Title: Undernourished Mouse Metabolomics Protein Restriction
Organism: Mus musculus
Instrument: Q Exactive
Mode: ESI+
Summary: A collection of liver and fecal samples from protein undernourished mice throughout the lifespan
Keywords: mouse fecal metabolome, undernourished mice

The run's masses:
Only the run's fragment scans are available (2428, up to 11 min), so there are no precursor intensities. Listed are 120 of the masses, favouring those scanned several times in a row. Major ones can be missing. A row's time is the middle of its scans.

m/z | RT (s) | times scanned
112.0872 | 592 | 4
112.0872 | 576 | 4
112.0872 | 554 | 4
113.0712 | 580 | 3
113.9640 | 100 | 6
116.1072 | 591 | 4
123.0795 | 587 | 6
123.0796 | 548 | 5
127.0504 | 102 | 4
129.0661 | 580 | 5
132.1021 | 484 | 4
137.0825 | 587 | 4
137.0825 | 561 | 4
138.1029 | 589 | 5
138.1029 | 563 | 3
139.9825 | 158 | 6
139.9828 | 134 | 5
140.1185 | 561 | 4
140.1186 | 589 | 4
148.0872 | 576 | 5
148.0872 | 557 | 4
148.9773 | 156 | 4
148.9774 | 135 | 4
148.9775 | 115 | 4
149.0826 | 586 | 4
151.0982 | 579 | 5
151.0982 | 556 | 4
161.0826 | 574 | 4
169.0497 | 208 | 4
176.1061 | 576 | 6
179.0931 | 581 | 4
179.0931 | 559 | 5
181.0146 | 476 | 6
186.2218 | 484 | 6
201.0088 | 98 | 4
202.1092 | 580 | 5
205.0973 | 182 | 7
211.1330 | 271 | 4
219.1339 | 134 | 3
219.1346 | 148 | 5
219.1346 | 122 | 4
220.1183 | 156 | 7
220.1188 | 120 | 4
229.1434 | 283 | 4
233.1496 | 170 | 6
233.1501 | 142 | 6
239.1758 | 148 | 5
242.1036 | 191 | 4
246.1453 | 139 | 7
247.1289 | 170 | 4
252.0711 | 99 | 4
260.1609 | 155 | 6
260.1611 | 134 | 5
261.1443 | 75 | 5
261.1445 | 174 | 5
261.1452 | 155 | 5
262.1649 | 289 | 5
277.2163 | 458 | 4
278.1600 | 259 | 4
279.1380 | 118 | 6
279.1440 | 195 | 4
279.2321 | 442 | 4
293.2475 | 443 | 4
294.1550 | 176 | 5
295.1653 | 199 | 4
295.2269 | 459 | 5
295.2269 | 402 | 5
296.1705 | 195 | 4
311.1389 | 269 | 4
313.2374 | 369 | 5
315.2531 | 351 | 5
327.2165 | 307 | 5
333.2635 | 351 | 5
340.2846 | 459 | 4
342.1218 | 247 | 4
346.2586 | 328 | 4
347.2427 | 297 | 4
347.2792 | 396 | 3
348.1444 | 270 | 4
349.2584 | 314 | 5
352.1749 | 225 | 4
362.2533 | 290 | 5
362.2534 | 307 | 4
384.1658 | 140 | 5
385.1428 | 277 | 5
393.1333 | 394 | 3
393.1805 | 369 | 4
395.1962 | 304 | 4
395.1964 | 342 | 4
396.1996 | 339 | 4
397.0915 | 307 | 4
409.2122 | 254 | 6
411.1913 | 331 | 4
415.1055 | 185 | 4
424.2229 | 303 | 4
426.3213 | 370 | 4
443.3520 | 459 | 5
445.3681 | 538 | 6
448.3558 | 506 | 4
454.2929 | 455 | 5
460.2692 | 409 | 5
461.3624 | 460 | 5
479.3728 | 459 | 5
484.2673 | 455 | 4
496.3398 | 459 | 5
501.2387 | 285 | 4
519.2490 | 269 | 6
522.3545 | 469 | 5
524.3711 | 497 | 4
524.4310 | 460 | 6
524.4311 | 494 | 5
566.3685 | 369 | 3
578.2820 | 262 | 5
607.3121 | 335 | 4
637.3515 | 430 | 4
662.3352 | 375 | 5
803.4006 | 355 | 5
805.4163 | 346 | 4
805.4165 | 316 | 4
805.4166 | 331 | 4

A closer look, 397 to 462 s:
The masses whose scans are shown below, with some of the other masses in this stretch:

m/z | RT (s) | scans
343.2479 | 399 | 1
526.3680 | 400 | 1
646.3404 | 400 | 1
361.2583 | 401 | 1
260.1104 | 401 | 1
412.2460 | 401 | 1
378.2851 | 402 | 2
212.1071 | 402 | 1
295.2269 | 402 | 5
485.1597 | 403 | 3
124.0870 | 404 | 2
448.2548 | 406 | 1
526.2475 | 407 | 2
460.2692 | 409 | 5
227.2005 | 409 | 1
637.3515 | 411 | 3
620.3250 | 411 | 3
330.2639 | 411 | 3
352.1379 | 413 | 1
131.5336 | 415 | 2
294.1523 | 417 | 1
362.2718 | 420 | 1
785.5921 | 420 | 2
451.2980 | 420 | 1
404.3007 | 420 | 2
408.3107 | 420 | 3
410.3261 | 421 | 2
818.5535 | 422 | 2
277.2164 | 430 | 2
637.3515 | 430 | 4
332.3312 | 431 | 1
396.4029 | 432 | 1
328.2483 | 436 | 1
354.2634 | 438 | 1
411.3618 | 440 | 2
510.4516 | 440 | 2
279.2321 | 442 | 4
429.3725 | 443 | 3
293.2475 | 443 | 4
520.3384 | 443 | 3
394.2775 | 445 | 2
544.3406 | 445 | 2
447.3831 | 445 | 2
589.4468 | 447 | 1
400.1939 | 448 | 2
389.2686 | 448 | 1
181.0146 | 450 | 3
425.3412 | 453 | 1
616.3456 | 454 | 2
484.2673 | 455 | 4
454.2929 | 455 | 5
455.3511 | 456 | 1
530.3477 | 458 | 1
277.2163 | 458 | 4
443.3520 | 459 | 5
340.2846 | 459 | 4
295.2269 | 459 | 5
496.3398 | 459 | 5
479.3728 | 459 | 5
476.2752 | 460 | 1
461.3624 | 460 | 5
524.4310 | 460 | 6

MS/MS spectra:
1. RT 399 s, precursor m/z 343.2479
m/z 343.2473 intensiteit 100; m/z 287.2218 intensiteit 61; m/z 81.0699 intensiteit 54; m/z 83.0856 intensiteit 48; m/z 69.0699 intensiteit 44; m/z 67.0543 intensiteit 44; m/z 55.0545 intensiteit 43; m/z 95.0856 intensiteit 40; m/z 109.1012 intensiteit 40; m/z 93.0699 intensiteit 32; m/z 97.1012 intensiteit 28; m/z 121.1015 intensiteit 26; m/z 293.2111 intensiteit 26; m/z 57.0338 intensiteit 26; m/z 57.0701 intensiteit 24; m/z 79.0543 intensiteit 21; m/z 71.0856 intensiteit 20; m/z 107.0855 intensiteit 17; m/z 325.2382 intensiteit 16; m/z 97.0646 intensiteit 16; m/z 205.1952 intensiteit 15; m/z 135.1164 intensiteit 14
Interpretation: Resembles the [M+H-H2O]+ spectrum of MG 16:1 (m/z 311.2581); the precursor differs by +O2. (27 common, 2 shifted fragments) That gives C19H35O5+. Most simply two more oxygens, position undetermined. The scaffold is a hypothesis.
Peaks: m/z 55.0545 C4H7+ | m/z 57.0338 C3H5O+ | m/z 57.0701 C4H9+ | m/z 67.0543 C5H7+ | m/z 69.0699 C5H9+ | m/z 71.0856 C5H11+ | m/z 79.0543 C6H7+ | m/z 81.0699 C6H9+ | m/z 83.0856 C6H11+ | m/z 93.0699 C7H9+ | m/z 95.0856 C7H11+ | m/z 97.0646 C6H9O+ | m/z 97.1012 C7H13+ | m/z 107.0855 C8H11+ | m/z 109.1012 C8H13+ | m/z 121.1015 C9H13+ | m/z 135.1164 C10H15+ | m/z 343.2473 C19H35O5+ precursor

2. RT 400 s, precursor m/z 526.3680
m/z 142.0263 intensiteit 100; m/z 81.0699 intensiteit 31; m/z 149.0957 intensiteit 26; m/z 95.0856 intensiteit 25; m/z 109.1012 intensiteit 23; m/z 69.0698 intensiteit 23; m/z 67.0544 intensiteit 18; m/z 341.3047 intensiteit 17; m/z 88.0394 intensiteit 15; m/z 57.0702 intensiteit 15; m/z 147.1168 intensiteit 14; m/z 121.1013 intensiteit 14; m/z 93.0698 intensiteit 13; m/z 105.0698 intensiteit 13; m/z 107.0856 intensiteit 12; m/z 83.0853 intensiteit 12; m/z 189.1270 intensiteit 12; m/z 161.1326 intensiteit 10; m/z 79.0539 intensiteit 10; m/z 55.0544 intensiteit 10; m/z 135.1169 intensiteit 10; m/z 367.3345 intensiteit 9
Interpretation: Best formula C29H52NO5P as [M+H]+; not identified further.
Peaks: m/z 55.0544 C4H7+ | m/z 57.0702 C4H9+ | m/z 67.0544 C5H7+ | m/z 69.0698 C5H9+ | m/z 79.0539 C6H7+ | m/z 81.0699 C6H9+ | m/z 83.0853 C6H11+ | m/z 88.0394 C3H6NO2+ | m/z 93.0698 C7H9+ | m/z 95.0856 C7H11+ | m/z 105.0698 C8H9+ | m/z 107.0856 C8H11+ | m/z 109.1012 C8H13+ | m/z 121.1013 C9H13+ | m/z 135.1169 C10H15+ | m/z 142.0263 C2H9NO4P+ | m/z 147.1168 C11H15+ | m/z 149.0957 C10H13O+ | m/z 161.1326 C12H17+ | m/z 189.1270 C13H17O+ | m/z 367.3345 C27H43+

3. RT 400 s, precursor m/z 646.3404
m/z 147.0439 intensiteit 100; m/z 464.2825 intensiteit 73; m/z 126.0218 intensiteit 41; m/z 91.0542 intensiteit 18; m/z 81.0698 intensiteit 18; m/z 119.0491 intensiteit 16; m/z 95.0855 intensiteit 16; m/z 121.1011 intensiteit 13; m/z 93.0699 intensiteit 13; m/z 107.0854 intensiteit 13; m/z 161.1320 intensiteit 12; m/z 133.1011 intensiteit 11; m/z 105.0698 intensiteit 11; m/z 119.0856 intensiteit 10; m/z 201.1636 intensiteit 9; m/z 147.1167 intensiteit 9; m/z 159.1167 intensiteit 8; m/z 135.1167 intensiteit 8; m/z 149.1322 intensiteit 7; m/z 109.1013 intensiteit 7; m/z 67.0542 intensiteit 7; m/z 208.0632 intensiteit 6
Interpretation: By mass alone: 161.1320 C12H17+, 159.1167 C12H15+, 149.1322 C11H17+, 147.1167 C11H15+, 135.1167 C10H15+, 133.1011 C10H13+, 121.1011 C9H13+, 119.0856 C9H11+, 109.1013 C8H13+, 107.0854 C8H11+, 105.0698 C8H9+, 95.0855 C7H11+, 93.0699 C7H9+, 91.0542 C7H7+, 81.0698 C6H9+, 67.0542 C5H7+. Often a marker: 91.0542 (benzyl or tropylium); isomers are possible. Formula: undetermined. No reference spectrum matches.

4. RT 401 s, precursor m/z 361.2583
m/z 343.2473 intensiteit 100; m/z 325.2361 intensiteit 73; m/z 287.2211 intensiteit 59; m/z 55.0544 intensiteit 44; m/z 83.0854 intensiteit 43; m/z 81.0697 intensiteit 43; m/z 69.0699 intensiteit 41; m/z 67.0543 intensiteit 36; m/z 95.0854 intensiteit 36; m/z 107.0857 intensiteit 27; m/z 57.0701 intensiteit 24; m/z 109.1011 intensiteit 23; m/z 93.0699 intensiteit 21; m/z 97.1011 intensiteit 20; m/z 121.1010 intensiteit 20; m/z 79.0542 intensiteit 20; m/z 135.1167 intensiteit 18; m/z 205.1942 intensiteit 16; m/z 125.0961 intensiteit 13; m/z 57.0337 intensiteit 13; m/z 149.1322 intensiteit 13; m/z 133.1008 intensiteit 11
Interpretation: Tentatively the lipid MG 16:1;O2 (C19H36O6, [M+H]+).
Peaks: m/z 55.0544 C4H7+ | m/z 57.0337 C3H5O+ | m/z 57.0701 C4H9+ | m/z 67.0543 C5H7+ | m/z 69.0699 C5H9+ | m/z 79.0542 C6H7+ | m/z 81.0697 C6H9+ | m/z 83.0854 C6H11+ | m/z 93.0699 C7H9+ | m/z 95.0854 C7H11+ | m/z 97.1011 C7H13+ | m/z 107.0857 C8H11+ | m/z 109.1011 C8H13+ | m/z 121.1010 C9H13+ | m/z 125.0961 C8H13O+ | m/z 133.1008 C10H13+ | m/z 135.1167 C10H15+ | m/z 149.1322 C11H17+ | m/z 287.2211 C16H31O4+ (C3H6O2 lost) | m/z 325.2361 C19H33O4+ (2 H2O lost) | m/z 343.2473 C19H35O5+ (H2O lost)

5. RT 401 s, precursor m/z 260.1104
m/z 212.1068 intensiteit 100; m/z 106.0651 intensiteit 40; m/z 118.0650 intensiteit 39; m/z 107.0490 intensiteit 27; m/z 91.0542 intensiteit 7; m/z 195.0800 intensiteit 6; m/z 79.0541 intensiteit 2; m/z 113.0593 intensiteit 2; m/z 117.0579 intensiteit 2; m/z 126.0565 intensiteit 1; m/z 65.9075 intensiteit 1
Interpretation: Likely formula C15H17NOS ([M+H]+, ion C15H18NOS+).
Peaks: m/z 91.0542 C7H7+ | m/z 106.0651 C7H8N+ | m/z 107.0490 C7H7O+ | m/z 118.0650 C8H8N+ | m/z 195.0800 C14H11O+ | m/z 212.1068 C14H14NO+ (CH4S lost)
Chance of each structure for C15H17NOS [M+H]+: CSCc1ccccc1NCc1ccccc1O (in silico) 20% | not listed 80%

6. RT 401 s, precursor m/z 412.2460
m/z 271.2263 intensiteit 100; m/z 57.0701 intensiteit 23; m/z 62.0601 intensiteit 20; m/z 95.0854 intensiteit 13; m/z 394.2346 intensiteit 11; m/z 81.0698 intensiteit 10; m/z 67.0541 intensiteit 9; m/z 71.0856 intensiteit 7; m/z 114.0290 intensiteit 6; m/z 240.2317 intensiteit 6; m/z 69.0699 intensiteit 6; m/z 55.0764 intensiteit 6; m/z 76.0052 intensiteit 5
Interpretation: LPE 13:0, C18H38NO7P, [M+H]+; lysophosphatidylethanolamine by its class-specific fragments.
Peaks: m/z 57.0701 C4H9+ | m/z 62.0601 C2H8NO+ | m/z 67.0541 C5H7+ | m/z 69.0699 C5H9+ | m/z 71.0856 C5H11+ | m/z 81.0698 C6H9+ | m/z 95.0854 C7H11+ | m/z 240.2317 C15H30NO+ | m/z 271.2263 C16H31O3+ | m/z 394.2346 C18H37NO6P+ (H2O lost)

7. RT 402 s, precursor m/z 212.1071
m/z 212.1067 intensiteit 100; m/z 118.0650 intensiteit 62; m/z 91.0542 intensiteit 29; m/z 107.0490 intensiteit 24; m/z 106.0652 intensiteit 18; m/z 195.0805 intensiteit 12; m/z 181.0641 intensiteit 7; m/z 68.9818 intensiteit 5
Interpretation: Composition C14H14NO+; not identified further.
Peaks: m/z 91.0542 C7H7+ | m/z 106.0652 C7H8N+ | m/z 107.0490 C7H7O+ | m/z 118.0650 C8H8N+ (C6H6O lost) | m/z 181.0641 C13H9O+ (CH5N lost) | m/z 195.0805 C14H11O+ (NH3 lost) | m/z 212.1067 C14H14NO+ precursor

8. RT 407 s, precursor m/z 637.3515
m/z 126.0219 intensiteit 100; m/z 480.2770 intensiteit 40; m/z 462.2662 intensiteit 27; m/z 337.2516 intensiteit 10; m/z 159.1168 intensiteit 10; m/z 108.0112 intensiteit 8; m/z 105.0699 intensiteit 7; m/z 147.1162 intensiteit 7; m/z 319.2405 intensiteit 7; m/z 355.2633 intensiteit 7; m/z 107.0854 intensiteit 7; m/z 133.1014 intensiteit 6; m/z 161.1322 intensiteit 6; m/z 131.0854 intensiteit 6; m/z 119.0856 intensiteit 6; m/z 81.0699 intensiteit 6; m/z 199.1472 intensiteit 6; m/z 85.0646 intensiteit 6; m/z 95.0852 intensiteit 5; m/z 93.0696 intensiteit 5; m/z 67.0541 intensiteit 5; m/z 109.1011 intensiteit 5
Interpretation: Likely formula C33H49NO8S ([M+NH4]+, ion C33H53N2O8S+). Likely class: Steroids and steroid derivatives.
Peaks: m/z 67.0541 C5H7+ | m/z 81.0699 C6H9+ | m/z 85.0646 C5H9O+ | m/z 93.0696 C7H9+ | m/z 95.0852 C7H11+ | m/z 105.0699 C8H9+ | m/z 107.0854 C8H11+ | m/z 108.0112 C2H6NO2S+ | m/z 109.1011 C8H13+ | m/z 119.0856 C9H11+ | m/z 126.0219 C2H8NO3S+ | m/z 131.0854 C10H11+ | m/z 133.1014 C10H13+ | m/z 147.1162 C11H15+ | m/z 159.1168 C12H15+ | m/z 161.1322 C12H17+ | m/z 199.1472 C15H19+ | m/z 319.2405 C16H35N2O2S+ | m/z 355.2633 C24H35O2+ | m/z 462.2662 C26H40NO4S+ | m/z 480.2770 C26H42NO5S+

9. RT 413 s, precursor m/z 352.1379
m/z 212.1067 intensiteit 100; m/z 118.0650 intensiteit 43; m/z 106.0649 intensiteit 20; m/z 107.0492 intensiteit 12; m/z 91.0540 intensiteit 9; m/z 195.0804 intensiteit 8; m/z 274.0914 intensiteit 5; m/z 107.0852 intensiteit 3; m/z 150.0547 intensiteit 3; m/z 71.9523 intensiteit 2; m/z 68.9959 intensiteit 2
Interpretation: By mass alone: 118.0650 C8H8N+, 107.0492 C7H7O+, 106.0649 C7H8N+, 91.0540 C7H7+. Ranked ion formulas (unconfirmed): C18H21ClF2N3+, score 0.32. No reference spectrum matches.

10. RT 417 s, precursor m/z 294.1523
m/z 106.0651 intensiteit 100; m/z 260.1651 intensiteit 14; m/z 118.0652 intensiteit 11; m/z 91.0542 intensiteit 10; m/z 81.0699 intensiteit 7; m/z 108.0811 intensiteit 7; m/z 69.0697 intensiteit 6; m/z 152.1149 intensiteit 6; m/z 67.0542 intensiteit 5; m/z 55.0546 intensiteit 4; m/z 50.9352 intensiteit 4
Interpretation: Likely formula C16H23NO2S ([M+H]+, ion C16H24NO2S+).
Peaks: m/z 55.0546 C4H7+ | m/z 67.0542 C5H7+ | m/z 69.0697 C5H9+ | m/z 81.0699 C6H9+ | m/z 91.0542 C7H7+ | m/z 106.0651 C7H8N+ | m/z 108.0811 C7H10N+ | m/z 118.0652 C8H8N+ | m/z 260.1651 C16H22NO2+ (H2S lost)

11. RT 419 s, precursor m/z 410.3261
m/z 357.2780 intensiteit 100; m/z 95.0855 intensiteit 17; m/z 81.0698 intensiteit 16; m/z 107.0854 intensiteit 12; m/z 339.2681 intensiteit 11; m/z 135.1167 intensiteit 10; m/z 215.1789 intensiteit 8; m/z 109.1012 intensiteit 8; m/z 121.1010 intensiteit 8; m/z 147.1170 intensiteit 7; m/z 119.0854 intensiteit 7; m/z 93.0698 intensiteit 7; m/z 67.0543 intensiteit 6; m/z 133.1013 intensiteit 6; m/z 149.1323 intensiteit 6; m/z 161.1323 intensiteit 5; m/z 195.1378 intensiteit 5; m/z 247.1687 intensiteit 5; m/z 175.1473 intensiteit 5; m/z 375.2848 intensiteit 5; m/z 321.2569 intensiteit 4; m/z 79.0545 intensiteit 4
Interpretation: C24H40O4, [M+NH4]+: ChenoDeoxyCholic acid or an isomer (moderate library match). C(=O)(O)CCC(C)C1CCC2C3C(O)CC4CC(O)CCC4(C)C3CCC12C Could also be Deoxycholic acid (CC(CCC(=O)O)C1CCC2C3CCC4CC(O)CCC4(C)C3CC(O)C12C). Compound class: Lipids and lipid-like molecules > Steroids and steroid derivatives.
Peaks: m/z 67.0543 C5H7+ | m/z 79.0545 C6H7+ | m/z 81.0698 C6H9+ | m/z 93.0698 C7H9+ | m/z 95.0855 C7H11+ | m/z 107.0854 C8H11+ | m/z 109.1012 C8H13+ | m/z 119.0854 C9H11+ | m/z 121.1010 C9H13+ | m/z 133.1013 C10H13+ | m/z 135.1167 C10H15+ | m/z 147.1170 C11H15+ | m/z 149.1323 C11H17+ | m/z 161.1323 C12H17+ | m/z 175.1473 C13H19+ | m/z 195.1378 C12H19O2+ | m/z 215.1789 C16H23+ | m/z 321.2569 C24H33+ | m/z 339.2681 C24H35O+ | m/z 357.2780 C24H37O2+ (2 H2O + NH3 lost)

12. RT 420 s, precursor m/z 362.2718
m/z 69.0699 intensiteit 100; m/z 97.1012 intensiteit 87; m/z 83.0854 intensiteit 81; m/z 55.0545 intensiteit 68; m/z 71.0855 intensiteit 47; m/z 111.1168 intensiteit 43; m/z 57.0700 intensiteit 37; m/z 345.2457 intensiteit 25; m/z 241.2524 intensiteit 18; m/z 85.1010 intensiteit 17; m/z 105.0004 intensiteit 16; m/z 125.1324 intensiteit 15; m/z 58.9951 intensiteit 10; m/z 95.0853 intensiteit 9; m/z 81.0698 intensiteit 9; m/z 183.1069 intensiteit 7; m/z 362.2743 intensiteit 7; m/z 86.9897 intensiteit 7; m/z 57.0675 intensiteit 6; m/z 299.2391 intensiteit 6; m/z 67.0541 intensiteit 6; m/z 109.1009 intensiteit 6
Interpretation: Composition C19H40NO3S+; not identified further. Likely class: Carboxylic acids and derivatives.
Peaks: m/z 55.0545 C4H7+ | m/z 57.0700 C4H9+ | m/z 58.9951 C2H3S+ | m/z 67.0541 C5H7+ | m/z 69.0699 C5H9+ | m/z 71.0855 C5H11+ | m/z 81.0698 C6H9+ | m/z 83.0854 C6H11+ | m/z 85.1010 C6H13+ | m/z 86.9897 C3H3OS+ | m/z 95.0853 C7H11+ | m/z 97.1012 C7H13+ | m/z 105.0004 C3H5O2S+ | m/z 109.1009 C8H13+ | m/z 111.1168 C8H15+ | m/z 125.1324 C9H17+ | m/z 241.2524 C16H33O+ | m/z 299.2391 C18H35OS+ (CH5NO2 lost) | m/z 345.2457 C19H37O3S+ (NH3 lost) | m/z 362.2743 C19H40NO3S+ precursor

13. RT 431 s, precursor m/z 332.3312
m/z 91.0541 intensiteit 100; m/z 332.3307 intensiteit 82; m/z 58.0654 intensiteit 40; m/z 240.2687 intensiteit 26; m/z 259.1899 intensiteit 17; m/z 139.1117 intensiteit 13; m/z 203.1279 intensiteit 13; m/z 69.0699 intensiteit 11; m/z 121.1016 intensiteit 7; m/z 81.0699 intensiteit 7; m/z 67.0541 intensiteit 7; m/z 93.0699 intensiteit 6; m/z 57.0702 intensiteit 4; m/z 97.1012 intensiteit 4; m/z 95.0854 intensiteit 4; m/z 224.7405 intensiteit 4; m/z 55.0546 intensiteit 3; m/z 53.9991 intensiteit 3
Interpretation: Composition C23H42N+; not identified further. Likely class: Benzene and substituted derivatives.
Peaks: m/z 57.0702 C4H9+ | m/z 58.0654 C3H8N+ | m/z 67.0541 C5H7+ | m/z 69.0699 C5H9+ | m/z 81.0699 C6H9+ | m/z 91.0541 C7H7+ | m/z 93.0699 C7H9+ | m/z 95.0854 C7H11+ | m/z 97.1012 C7H13+ | m/z 121.1016 C9H13+ | m/z 240.2687 C16H34N+ (C7H8 lost) | m/z 332.3307 C23H42N+ precursor

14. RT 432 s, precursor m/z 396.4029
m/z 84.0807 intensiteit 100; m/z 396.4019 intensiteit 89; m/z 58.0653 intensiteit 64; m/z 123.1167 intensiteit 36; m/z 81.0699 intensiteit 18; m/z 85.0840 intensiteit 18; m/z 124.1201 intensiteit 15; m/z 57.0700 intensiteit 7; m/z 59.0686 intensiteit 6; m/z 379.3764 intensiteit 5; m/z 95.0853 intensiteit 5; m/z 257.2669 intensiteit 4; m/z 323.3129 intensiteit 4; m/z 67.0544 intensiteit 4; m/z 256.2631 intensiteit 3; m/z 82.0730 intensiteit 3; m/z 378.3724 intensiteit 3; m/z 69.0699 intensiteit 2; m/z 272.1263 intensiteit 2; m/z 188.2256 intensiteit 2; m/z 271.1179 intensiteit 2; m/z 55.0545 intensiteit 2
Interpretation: Tentatively N-(2,2,6,6-tetramethylpiperidin-4-yl)hexadecanamide, CCCCCCCCCCCCCCCC(=O)NC1CC(C)(C)NC(C)(C)C1 or a related isomer (C25H50N2O, [M+H]+). What was isolated is the M+1 isotope of that ion.

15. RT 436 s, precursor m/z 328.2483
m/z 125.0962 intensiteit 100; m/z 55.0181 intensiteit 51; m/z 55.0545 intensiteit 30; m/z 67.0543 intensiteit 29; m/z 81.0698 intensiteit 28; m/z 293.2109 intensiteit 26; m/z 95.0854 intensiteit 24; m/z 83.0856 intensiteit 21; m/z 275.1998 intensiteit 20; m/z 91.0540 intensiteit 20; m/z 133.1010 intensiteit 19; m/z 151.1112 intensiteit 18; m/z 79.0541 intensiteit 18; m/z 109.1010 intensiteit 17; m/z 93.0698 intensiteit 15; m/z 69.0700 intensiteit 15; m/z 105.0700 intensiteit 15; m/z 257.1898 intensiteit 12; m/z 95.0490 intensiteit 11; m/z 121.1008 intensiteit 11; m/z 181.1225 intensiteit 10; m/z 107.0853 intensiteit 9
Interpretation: Composition C18H34NO4+; not identified further.
Peaks: m/z 55.0181 C3H3O+ | m/z 55.0545 C4H7+ | m/z 67.0543 C5H7+ | m/z 69.0700 C5H9+ | m/z 79.0541 C6H7+ | m/z 81.0698 C6H9+ | m/z 83.0856 C6H11+ | m/z 91.0540 C7H7+ | m/z 93.0698 C7H9+ | m/z 95.0490 C6H7O+ | m/z 95.0854 C7H11+ | m/z 105.0700 C8H9+ | m/z 107.0853 C8H11+ | m/z 109.1010 C8H13+ | m/z 121.1008 C9H13+ | m/z 125.0962 C8H13O+ | m/z 133.1010 C10H13+ | m/z 151.1112 C10H15O+ | m/z 181.1225 C11H17O2+ | m/z 257.1898 C18H25O+ | m/z 275.1998 C18H27O2+ (2 H2O + NH3 lost) | m/z 293.2109 C18H29O3+ (H2O + NH3 lost)

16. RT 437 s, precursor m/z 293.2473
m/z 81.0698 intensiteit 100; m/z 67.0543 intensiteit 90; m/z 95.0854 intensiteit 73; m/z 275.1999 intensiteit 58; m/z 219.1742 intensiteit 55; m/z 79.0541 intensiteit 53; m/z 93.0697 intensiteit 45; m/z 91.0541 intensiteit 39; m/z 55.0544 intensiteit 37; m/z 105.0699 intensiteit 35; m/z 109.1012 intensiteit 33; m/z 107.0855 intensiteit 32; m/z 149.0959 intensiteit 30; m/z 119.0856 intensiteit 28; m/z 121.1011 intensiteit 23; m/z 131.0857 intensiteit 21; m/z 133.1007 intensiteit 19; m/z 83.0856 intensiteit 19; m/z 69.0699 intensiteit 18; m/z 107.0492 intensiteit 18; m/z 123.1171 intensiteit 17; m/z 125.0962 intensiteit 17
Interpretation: Composition C19H33O2+; not identified further.
Peaks: m/z 55.0544 C4H7+ | m/z 67.0543 C5H7+ | m/z 69.0699 C5H9+ | m/z 79.0541 C6H7+ | m/z 81.0698 C6H9+ | m/z 83.0856 C6H11+ | m/z 91.0541 C7H7+ | m/z 93.0697 C7H9+ | m/z 95.0854 C7H11+ | m/z 105.0699 C8H9+ | m/z 107.0492 C7H7O+ | m/z 107.0855 C8H11+ | m/z 109.1012 C8H13+ | m/z 119.0856 C9H11+ | m/z 121.1011 C9H13+ | m/z 123.1171 C9H15+ | m/z 125.0962 C8H13O+ | m/z 131.0857 C10H11+ | m/z 133.1007 C10H13+ | m/z 149.0959 C10H13O+ | m/z 219.1742 C15H23O+ (C4H10O lost)

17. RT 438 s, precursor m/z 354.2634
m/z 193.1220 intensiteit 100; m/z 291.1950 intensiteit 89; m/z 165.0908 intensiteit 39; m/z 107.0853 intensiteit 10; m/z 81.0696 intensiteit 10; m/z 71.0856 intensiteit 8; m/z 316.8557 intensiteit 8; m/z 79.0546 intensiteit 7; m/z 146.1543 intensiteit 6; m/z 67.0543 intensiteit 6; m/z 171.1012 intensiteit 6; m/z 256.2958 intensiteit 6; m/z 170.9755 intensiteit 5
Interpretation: Likely formula C20H32O4 ([M+NH4]+, ion C20H36NO4+).
Peaks: m/z 67.0543 C5H7+ | m/z 71.0856 C5H11+ | m/z 79.0546 C6H7+ | m/z 81.0696 C6H9+ | m/z 107.0853 C8H11+ | m/z 165.0908 C10H13O2+ | m/z 171.1012 C9H15O3+ | m/z 193.1220 C12H17O2+ | m/z 291.1950 C18H27O3+

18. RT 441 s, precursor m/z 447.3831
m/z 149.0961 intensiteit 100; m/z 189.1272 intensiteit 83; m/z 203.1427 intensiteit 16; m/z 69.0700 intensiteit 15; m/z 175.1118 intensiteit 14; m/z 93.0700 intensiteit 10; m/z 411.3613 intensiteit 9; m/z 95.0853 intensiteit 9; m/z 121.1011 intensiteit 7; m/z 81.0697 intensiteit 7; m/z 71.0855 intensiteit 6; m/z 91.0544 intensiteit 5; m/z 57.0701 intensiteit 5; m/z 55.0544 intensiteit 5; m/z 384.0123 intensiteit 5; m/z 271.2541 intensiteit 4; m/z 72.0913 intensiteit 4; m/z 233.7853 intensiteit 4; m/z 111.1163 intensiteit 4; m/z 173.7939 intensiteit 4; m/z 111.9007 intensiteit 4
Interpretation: Composition C29H51O3+; not identified further. Likely class: Prenol lipids.
Peaks: m/z 55.0544 C4H7+ | m/z 57.0701 C4H9+ | m/z 69.0700 C5H9+ | m/z 71.0855 C5H11+ | m/z 81.0697 C6H9+ | m/z 91.0544 C7H7+ | m/z 93.0700 C7H9+ | m/z 95.0853 C7H11+ | m/z 121.1011 C9H13+ | m/z 149.0961 C10H13O+ | m/z 175.1118 C12H15O+ | m/z 189.1272 C13H17O+ | m/z 203.1427 C14H19O+ | m/z 411.3613 C29H47O+ (2 H2O lost)

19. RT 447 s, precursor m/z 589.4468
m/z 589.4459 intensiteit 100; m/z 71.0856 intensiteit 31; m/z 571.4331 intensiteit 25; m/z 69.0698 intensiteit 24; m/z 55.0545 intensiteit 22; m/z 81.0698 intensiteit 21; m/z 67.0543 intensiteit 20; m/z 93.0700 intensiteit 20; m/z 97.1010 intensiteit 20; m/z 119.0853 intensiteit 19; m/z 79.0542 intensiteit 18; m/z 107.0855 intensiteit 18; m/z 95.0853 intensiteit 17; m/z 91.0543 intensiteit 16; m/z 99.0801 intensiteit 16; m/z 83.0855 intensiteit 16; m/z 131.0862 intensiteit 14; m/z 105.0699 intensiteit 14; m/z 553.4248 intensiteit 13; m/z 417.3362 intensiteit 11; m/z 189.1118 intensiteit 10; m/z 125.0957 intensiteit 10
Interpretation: Composition C36H61O6+; not identified further.
Peaks: m/z 55.0545 C4H7+ | m/z 67.0543 C5H7+ | m/z 69.0698 C5H9+ | m/z 71.0856 C5H11+ | m/z 79.0542 C6H7+ | m/z 81.0698 C6H9+ | m/z 83.0855 C6H11+ | m/z 91.0543 C7H7+ | m/z 93.0700 C7H9+ | m/z 95.0853 C7H11+ | m/z 97.1010 C7H13+ | m/z 99.0801 C6H11O+ | m/z 105.0699 C8H9+ | m/z 107.0855 C8H11+ | m/z 119.0853 C9H11+ | m/z 125.0957 C8H13O+ | m/z 131.0862 C10H11+ | m/z 189.1118 C9H17O4+ | m/z 417.3362 C27H45O3+ | m/z 553.4248 C36H57O4+ (2 H2O lost) | m/z 589.4459 C36H61O6+ precursor

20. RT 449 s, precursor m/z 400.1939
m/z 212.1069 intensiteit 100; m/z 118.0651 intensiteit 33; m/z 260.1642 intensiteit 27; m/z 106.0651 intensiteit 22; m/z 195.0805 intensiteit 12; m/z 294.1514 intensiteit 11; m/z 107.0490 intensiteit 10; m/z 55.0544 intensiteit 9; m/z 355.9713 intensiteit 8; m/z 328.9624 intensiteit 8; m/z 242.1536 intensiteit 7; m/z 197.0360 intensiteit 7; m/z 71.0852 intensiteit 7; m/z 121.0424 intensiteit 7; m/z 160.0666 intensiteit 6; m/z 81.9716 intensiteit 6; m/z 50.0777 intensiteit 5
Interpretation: Ranked ion formulas (unconfirmed): C23H30NO3S+, score 0.61. The first would be C23H29NO3S as [M+H]+. Assuming C23H30NO3S+: assigned product ions: 294.1514 C16H24NO2S+, 260.1642 C16H22NO2+, 242.1536 C16H20NO+, 212.1069 C14H14NO+, 195.0805 C14H11O+, 118.0651 C8H8N+, 107.0490 C7H7O+, 106.0651 C7H8N+, 71.0852 C5H11+, 55.0544 C4H7+. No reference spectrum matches.

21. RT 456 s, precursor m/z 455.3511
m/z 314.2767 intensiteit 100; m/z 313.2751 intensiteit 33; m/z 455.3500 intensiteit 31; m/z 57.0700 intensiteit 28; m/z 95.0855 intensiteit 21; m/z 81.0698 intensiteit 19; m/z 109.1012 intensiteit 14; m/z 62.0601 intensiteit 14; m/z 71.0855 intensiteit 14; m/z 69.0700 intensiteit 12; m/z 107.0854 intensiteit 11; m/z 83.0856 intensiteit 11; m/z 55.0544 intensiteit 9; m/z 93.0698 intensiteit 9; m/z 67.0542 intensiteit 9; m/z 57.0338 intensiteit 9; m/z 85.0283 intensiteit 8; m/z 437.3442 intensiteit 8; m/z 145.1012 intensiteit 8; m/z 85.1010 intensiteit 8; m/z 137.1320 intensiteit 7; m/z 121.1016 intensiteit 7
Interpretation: Composition C30H47O3+; not identified further. This scan alone may not settle the call.

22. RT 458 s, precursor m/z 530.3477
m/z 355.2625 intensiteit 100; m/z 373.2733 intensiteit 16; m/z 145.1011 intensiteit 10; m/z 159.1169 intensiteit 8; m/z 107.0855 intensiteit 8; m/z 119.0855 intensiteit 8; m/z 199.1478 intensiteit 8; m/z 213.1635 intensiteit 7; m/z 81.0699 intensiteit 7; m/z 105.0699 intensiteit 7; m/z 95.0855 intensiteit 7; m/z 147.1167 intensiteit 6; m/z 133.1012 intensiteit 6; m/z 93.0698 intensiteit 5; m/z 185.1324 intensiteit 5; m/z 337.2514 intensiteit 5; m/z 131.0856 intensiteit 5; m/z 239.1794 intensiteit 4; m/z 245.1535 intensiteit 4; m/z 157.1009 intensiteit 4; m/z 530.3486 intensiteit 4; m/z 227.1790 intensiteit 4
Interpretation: Composition C31H48NO6+; not identified further. Likely class: Steroids and steroid derivatives.
Peaks: m/z 81.0699 C6H9+ | m/z 93.0698 C7H9+ | m/z 95.0855 C7H11+ | m/z 105.0699 C8H9+ | m/z 107.0855 C8H11+ | m/z 119.0855 C9H11+ | m/z 131.0856 C10H11+ | m/z 133.1012 C10H13+ | m/z 145.1011 C11H13+ | m/z 147.1167 C11H15+ | m/z 157.1009 C12H13+ | m/z 159.1169 C12H15+ | m/z 185.1324 C14H17+ | m/z 199.1478 C15H19+ | m/z 213.1635 C16H21+ | m/z 239.1794 C18H23+ | m/z 245.1535 C16H21O2+ | m/z 337.2514 C24H33O+ | m/z 355.2625 C24H35O2+ | m/z 373.2733 C24H37O3+ | m/z 530.3486 C31H48NO6+ precursor

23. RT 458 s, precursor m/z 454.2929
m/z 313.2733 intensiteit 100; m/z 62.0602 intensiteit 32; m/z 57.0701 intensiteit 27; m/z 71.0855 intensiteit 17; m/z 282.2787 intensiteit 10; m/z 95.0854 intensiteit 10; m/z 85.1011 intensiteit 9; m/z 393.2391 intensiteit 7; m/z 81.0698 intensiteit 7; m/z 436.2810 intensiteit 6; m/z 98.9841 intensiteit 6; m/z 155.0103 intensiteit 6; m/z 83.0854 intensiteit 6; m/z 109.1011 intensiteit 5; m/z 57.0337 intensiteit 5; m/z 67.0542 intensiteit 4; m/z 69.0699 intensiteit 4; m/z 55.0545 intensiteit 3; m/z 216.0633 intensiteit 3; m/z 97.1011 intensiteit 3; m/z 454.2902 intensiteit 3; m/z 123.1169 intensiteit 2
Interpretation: LPE 16:0, C21H44NO7P, [M+H]+; lysophosphatidylethanolamine by its class-specific fragments.
Peaks: m/z 57.0337 C3H5O+ | m/z 57.0701 C4H9+ | m/z 62.0602 C2H8NO+ | m/z 67.0542 C5H7+ | m/z 71.0855 C5H11+ | m/z 81.0698 C6H9+ | m/z 83.0854 C6H11+ | m/z 85.1011 C6H13+ | m/z 95.0854 C7H11+ | m/z 98.9841 H4O4P+ | m/z 109.1011 C8H13+ | m/z 155.0103 C3H8O5P+ | m/z 282.2787 C18H36NO+ | m/z 313.2733 C19H37O3+ | m/z 393.2391 C19H38O6P+ (C2H7NO lost) | m/z 436.2810 C21H43NO6P+ (H2O lost) | m/z 454.2902 C21H45NO7P+ precursor

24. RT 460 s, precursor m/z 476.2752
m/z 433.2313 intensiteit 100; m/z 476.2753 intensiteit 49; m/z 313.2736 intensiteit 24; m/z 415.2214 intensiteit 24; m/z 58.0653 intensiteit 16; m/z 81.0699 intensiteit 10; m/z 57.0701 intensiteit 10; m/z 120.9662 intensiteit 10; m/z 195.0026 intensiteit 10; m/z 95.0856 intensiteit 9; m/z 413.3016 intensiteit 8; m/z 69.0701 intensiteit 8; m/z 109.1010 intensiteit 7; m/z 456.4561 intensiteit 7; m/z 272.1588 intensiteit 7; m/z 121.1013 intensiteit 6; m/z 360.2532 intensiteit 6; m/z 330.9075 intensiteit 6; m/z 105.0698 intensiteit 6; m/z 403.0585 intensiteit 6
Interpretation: Comes out with scan 23, and the two masses fit one molecule, C21H44NO7P, as [M+H]+ there and [M+Na]+ here. Level 3: C21H44NO7P | [M+Na]+ | LPE 16:0 or isomer.
Peaks: m/z 57.0701 C4H9+ | m/z 69.0701 C5H9+ | m/z 81.0699 C6H9+ | m/z 95.0856 C7H11+ | m/z 109.1010 C8H13+ | m/z 195.0026 C3H9NaO6P+ | m/z 313.2736 C19H37O3+ | m/z 415.2214 C19H37NaO6P+ (C2H7NO lost) | m/z 433.2313 C19H39NaO7P+ (C2H5N lost) | m/z 476.2753 C21H44NNaO7P+ precursor

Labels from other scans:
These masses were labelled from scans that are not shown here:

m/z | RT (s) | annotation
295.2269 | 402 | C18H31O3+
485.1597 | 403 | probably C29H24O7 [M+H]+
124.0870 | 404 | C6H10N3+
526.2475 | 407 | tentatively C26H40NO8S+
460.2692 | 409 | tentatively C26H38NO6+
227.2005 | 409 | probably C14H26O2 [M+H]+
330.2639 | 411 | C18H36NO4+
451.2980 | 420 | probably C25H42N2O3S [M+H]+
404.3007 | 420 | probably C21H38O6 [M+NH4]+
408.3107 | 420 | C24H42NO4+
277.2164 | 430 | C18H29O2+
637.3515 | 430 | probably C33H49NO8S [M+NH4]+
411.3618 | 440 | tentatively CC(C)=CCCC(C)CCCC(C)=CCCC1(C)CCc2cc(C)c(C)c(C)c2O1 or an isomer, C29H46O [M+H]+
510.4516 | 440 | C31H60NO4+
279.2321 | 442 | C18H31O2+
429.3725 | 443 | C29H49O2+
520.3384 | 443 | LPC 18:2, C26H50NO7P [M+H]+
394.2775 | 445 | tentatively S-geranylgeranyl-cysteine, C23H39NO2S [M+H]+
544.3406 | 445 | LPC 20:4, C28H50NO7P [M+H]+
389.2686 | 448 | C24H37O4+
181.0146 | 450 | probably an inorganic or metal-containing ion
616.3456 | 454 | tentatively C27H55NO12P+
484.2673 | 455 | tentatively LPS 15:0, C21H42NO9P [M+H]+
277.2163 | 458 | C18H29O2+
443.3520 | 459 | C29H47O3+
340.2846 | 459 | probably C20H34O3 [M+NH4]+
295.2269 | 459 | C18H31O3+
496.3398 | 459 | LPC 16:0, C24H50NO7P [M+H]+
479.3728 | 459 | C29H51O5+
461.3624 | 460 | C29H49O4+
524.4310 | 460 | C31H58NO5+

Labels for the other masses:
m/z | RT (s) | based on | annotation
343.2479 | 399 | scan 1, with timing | probably [M+H-H2O]+ of the molecule that gives 361.2583 (tentatively MG 16:1;O2)
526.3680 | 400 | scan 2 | probably C29H52NO5P [M+H]+
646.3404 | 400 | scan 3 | not assigned
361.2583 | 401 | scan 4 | tentatively MG 16:1;O2, C19H36O6 [M+H]+
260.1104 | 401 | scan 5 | probably C15H17NOS [M+H]+
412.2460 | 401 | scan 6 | LPE 13:0, C18H38NO7P [M+H]+
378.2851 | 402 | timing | probably [M+NH4]+ of the molecule that gives 361.2583 (tentatively MG 16:1;O2)
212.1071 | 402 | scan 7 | C14H14NO+
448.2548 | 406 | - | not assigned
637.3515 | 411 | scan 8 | probably C33H49NO8S [M+NH4]+
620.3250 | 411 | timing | probably [M+H]+ of the molecule that gives 637.3515 (C33H49NO8S)
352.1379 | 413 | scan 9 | not assigned
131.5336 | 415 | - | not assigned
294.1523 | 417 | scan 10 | probably C16H23NO2S [M+H]+
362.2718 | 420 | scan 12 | C19H40NO3S+
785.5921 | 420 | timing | probably [2M+H]+ of the molecule that gives 410.3261 (tentatively ChenoDeoxyCholic acid or an isomer)
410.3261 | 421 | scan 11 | tentatively ChenoDeoxyCholic acid or an isomer, C24H40O4 [M+NH4]+
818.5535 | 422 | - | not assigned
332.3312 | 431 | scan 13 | C23H42N+
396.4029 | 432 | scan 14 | perhaps an isotope peak of C25H51N2O+
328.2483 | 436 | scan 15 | C18H34NO4+
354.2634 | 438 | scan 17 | probably C20H32O4 [M+NH4]+
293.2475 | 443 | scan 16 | C19H33O2+
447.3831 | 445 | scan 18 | C29H51O3+
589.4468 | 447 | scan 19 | C36H61O6+
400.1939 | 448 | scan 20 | not assigned
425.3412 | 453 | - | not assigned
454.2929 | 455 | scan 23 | LPE 16:0, C21H44NO7P [M+H]+
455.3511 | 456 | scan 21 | probably C30H47O3+
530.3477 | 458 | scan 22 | C31H48NO6+
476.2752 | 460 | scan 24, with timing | probably [M+Na]+ of the molecule that gives 454.2929 (LPE 16:0)

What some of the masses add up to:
- At 401 s, 3 masses probably come from one molecule, tentatively MG 16:1;O2 (C19H36O6): 361.2583 [M+H]+, 378.2851 [M+NH4]+ and 343.2479 [M+H-H2O]+.
- At 411 s, 2 masses probably come from one molecule, C33H49NO8S: 637.3515 [M+NH4]+ and 620.3250 [M+H]+.
- At 421 s, 2 masses probably come from one molecule, tentatively ChenoDeoxyCholic acid or an isomer (C24H40O4): 410.3261 [M+NH4]+ and 785.5921 [2M+H]+.
- At 455 s, 2 masses probably come from one molecule, LPE 16:0 (C21H44NO7P): 454.2929 [M+H]+ and 476.2752 [M+Na]+.